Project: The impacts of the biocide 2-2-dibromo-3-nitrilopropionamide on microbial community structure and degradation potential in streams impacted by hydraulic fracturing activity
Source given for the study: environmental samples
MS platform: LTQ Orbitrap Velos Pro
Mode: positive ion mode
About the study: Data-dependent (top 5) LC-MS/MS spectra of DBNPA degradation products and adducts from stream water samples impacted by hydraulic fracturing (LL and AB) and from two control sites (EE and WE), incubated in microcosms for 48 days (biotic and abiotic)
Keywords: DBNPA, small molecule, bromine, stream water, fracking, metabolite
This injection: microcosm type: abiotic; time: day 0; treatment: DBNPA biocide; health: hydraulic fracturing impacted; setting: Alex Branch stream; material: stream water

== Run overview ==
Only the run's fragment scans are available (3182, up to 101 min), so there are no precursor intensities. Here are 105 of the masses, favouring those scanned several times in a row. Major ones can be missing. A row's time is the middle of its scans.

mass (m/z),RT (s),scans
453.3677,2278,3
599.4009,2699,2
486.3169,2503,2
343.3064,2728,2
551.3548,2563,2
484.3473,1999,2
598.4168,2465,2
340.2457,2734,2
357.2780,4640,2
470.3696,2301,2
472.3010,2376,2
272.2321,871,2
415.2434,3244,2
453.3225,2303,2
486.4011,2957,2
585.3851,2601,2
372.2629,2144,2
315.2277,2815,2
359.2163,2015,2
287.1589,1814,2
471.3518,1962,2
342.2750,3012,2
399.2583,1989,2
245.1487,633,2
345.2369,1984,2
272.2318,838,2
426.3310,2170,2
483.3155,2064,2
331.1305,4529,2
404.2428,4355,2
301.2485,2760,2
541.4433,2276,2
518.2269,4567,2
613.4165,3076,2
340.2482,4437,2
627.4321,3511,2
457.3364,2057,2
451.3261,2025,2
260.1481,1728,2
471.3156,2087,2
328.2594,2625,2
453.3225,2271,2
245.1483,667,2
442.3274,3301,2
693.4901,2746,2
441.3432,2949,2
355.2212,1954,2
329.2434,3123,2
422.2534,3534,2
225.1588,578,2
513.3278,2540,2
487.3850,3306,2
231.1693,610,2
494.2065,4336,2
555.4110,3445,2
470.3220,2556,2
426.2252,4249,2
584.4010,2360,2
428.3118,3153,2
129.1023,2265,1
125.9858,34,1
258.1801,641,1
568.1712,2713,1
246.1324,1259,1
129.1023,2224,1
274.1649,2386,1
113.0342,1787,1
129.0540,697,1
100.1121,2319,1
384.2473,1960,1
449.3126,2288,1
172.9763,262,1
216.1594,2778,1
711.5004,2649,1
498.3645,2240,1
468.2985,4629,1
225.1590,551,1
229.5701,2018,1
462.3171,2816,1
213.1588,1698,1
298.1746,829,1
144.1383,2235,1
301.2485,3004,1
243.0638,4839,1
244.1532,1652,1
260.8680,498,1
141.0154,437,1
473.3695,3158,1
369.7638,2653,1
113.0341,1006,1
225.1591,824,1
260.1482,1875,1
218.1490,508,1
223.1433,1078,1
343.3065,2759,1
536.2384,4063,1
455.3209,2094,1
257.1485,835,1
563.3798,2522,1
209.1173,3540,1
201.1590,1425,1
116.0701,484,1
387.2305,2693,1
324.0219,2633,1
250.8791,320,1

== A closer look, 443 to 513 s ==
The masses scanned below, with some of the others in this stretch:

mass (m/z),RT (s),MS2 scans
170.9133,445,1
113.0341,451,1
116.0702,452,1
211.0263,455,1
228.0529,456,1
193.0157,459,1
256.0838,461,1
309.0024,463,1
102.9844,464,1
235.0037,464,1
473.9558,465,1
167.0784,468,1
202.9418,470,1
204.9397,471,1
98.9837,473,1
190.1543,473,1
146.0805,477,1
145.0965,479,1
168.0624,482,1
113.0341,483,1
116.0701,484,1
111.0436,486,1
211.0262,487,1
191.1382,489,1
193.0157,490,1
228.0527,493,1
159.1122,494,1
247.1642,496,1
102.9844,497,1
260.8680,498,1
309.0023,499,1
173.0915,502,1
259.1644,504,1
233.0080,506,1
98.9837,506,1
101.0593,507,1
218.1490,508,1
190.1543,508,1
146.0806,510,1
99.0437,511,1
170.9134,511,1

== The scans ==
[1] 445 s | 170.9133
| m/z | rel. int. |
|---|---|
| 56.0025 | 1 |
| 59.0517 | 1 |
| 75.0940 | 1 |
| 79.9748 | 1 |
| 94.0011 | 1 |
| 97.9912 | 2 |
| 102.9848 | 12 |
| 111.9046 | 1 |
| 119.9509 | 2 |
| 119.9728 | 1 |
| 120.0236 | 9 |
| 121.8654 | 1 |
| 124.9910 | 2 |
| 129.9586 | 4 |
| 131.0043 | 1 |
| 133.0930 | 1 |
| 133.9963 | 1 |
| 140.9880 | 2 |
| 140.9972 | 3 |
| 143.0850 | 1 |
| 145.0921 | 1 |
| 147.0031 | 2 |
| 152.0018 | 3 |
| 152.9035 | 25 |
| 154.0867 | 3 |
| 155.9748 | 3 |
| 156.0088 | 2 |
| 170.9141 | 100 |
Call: Mass differences fit H2O to 152.9035. Formula: undetermined. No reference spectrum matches.

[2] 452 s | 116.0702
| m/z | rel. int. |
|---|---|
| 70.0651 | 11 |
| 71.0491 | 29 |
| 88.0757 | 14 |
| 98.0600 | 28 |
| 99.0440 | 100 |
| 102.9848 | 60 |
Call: Mass differences fit NH3 to 99.0440, H2O to 98.0600, CO to 88.0757, CH3NO to 71.0491. Fragment formulas: 99.0440 C5H7O2+, 71.0491 C4H7O+. Likely formula C5H9NO2 ([M+H]+, ion C5H10NO2+).

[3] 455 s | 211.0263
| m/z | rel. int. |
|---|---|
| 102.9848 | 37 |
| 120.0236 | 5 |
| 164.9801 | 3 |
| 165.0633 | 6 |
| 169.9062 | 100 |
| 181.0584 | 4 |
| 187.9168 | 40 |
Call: Reads as inorganic or metal-containing ion.

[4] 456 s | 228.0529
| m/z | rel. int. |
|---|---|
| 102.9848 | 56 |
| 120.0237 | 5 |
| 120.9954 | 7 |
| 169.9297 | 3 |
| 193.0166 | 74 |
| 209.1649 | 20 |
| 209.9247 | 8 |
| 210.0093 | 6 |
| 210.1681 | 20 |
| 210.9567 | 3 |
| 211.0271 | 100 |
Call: Mass differences fit NH3 to 211.0271, H2O + NH3 to 193.0166. Assigned ions: 211.0271 C6H11O6S+, 193.0166 C6H9O5S+. Tentative composition C6H14NO6S+.
Chance of each structure for C6H10O6S [M+NH4]+:
3-(2-carboxyethylsulfonyl)propanoic acid, O=C(O)CCS(=O)(=O)CCC(=O)O, p=0.24
O=C(O)C(O)CSCC(O)C(=O)O, p=0.03
other, p=0.73

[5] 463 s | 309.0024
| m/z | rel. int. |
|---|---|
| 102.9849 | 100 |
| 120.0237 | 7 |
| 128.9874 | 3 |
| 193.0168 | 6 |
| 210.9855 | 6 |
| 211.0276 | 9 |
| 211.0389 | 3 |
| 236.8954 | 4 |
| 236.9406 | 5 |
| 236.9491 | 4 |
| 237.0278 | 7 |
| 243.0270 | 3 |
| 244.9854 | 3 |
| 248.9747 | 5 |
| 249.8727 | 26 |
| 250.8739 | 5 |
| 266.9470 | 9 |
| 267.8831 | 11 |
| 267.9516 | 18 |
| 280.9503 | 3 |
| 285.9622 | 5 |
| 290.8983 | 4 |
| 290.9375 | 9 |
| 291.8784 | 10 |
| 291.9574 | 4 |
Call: Reads as inorganic or metal-containing ion.

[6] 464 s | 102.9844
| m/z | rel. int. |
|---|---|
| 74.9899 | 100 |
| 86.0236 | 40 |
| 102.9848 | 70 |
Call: Mass differences fit CO to 74.9899. Formula: undetermined. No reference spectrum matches.

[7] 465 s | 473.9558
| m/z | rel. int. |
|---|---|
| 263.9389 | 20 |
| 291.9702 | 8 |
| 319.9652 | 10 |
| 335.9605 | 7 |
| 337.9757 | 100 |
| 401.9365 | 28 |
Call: Reads as inorganic or metal-containing ion.

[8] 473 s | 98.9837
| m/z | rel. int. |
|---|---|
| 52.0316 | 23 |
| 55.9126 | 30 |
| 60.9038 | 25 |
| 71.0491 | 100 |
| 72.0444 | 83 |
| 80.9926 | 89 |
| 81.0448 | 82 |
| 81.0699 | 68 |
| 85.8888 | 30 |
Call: Formula: undetermined. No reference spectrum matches.

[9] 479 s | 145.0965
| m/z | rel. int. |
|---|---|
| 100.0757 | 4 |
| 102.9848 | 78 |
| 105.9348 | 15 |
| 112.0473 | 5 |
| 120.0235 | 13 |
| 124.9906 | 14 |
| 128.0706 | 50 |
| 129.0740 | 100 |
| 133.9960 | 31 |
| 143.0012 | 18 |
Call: Mass differences fit NH3 to 128.0706. Likely formula C6H12N2O2 ([M+H]+, ion C6H13N2O2+). Much of the strong signal is not assigned to this ion.

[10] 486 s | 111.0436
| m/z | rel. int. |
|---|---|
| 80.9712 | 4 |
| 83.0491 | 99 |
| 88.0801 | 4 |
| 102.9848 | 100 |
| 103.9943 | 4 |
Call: Mass differences fit CO to 83.0491. The ion is C6H7O2+. Much of the strong signal is not assigned to this ion.

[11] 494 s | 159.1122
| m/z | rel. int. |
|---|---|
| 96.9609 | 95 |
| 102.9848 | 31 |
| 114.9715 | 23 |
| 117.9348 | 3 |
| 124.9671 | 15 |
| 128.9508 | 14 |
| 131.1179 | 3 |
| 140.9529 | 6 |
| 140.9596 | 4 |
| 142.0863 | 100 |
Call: Mass differences fit NH3 to 142.0863. Tentative composition C7H15N2O2+. Much of the strong signal is not assigned to this ion.

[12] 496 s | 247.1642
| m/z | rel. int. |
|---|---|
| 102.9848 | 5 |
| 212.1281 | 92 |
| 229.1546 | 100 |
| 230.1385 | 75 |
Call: Fragments: 229.1546 C11H21N2O3+, 212.1281 C11H18NO3+. The ion is C11H23N2O4+.

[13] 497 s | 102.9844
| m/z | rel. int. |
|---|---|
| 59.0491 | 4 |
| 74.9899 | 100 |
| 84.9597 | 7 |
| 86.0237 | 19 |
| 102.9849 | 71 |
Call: Mass differences fit CO to 74.9899. Formula: undetermined. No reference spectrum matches.

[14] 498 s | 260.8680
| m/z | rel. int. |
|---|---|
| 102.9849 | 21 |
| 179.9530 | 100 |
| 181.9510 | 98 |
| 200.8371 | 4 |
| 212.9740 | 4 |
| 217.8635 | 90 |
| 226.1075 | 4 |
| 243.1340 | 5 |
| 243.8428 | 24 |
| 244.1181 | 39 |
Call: Reads as inorganic or metal-containing ion.

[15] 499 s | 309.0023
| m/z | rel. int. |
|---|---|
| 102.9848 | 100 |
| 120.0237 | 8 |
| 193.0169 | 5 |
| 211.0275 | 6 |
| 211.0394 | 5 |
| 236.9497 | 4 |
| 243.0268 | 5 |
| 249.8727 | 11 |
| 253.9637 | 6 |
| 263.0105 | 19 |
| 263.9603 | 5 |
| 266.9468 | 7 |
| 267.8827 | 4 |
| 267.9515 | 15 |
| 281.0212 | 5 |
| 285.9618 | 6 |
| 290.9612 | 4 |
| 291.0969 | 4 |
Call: Reads as inorganic or metal-containing ion.

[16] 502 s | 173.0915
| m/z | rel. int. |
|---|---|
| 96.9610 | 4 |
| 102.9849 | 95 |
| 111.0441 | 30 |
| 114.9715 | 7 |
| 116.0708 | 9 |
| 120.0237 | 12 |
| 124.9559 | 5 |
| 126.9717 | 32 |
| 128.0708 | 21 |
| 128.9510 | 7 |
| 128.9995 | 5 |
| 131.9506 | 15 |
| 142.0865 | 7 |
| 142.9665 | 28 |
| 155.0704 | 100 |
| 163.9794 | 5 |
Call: Mass differences fit CH3NO to 128.0708. Assigned ions: 128.0708 C6H10NO2+, 116.0708 C5H10NO2+, 111.0441 C6H7O2+. Tentative composition C7H13N2O3+. Much of the strong signal is not assigned to this ion.

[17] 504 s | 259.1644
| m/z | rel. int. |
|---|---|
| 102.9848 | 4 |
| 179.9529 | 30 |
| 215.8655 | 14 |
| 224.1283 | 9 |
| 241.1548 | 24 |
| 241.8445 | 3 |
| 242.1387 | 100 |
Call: Mass differences fit NH3 to 242.1387, H2O to 241.1548. Assigned ions: 242.1387 C12H20NO4+, 241.1548 C12H21N2O3+, 224.1283 C12H18NO3+. Likely formula C12H22N2O4 ([M+H]+, ion C12H23N2O4+).
Chance of each structure for C12H22N2O4 [M+H]+:
NC(=O)CCCCC(=O)NCCCCCC(=O)O (in silico), p=0.12
other, p=0.88

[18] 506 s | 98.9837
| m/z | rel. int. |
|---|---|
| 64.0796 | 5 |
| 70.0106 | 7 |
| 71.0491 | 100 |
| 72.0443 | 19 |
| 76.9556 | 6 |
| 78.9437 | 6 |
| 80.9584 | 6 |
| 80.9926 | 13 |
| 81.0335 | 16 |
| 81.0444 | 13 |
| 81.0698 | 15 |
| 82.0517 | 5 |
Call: Formula: undetermined. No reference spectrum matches.

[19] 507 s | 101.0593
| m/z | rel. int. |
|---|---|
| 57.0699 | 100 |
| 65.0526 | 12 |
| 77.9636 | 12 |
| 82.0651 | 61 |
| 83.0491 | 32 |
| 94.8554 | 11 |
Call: Fragments: 83.0491 C5H7O+, 57.0699 C4H9+. The ion is C5H9O2+.
Chance of each structure for C5H8O2 [M+H]+:
Tiglic acid, CC=C(C)C(=O)O, p=0.06
1-propan-2-yl-2,4-dioxabicyclo[1.1.0]butane, CC(C)C12OC1O2, p=0.04
Glutaraldehyde, O=CCCCC=O, p=0.03
other, p=0.87

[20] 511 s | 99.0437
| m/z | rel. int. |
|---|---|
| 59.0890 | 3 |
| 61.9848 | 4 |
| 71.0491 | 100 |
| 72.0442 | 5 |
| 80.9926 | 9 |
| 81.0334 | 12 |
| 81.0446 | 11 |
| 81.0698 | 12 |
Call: The ion is C5H7O2+.

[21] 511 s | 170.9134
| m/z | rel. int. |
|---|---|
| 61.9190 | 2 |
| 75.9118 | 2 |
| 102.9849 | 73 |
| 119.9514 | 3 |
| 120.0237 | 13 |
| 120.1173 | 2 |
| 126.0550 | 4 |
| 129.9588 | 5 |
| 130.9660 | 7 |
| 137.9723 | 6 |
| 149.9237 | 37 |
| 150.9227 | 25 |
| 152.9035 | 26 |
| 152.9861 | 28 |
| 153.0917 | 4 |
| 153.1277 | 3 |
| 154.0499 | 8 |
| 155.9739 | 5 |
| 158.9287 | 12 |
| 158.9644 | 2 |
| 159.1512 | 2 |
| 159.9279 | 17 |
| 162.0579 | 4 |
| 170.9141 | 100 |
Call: Reads as inorganic or metal-containing ion.

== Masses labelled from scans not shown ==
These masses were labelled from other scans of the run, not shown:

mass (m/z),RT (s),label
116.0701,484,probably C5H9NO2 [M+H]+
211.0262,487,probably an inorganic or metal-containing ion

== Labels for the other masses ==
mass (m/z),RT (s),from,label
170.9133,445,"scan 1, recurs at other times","unassigned (perhaps background, or a peak's tail)"
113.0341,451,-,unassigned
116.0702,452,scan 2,probably C5H9NO2 [M+H]+
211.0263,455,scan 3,probably an inorganic or metal-containing ion
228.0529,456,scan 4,tentatively C6H14NO6S+
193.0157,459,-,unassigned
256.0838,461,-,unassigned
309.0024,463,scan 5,probably an inorganic or metal-containing ion
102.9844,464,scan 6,unassigned
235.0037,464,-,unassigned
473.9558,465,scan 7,probably an inorganic or metal-containing ion
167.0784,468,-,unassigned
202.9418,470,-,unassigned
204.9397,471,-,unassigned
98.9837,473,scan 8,unassigned
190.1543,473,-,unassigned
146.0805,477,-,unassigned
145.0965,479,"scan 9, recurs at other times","probably C6H12N2O2 [M+H]+ (the spectrum may be mixed) (perhaps background, or a peak's tail)"
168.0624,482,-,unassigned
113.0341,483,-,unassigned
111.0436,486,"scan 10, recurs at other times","probably C6H7O2+ (the spectrum may be mixed) (perhaps background, or a peak's tail)"
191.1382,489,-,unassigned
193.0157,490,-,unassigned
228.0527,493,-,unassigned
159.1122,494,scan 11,tentatively C7H15N2O2+ (the spectrum may be mixed)
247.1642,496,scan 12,C11H23N2O4+
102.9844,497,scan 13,unassigned
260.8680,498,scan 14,probably an inorganic or metal-containing ion
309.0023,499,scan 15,probably an inorganic or metal-containing ion
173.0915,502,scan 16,tentatively C7H13N2O3+ (the spectrum may be mixed)
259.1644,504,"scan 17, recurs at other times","probably C12H22N2O4 [M+H]+ (perhaps background, or a peak's tail)"
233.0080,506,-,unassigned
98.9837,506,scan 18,unassigned
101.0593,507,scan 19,C5H9O2+
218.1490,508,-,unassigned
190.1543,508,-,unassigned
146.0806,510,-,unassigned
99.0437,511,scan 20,C5H7O2+
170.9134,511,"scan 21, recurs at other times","probably an inorganic or metal-containing ion (perhaps background, or a peak's tail)"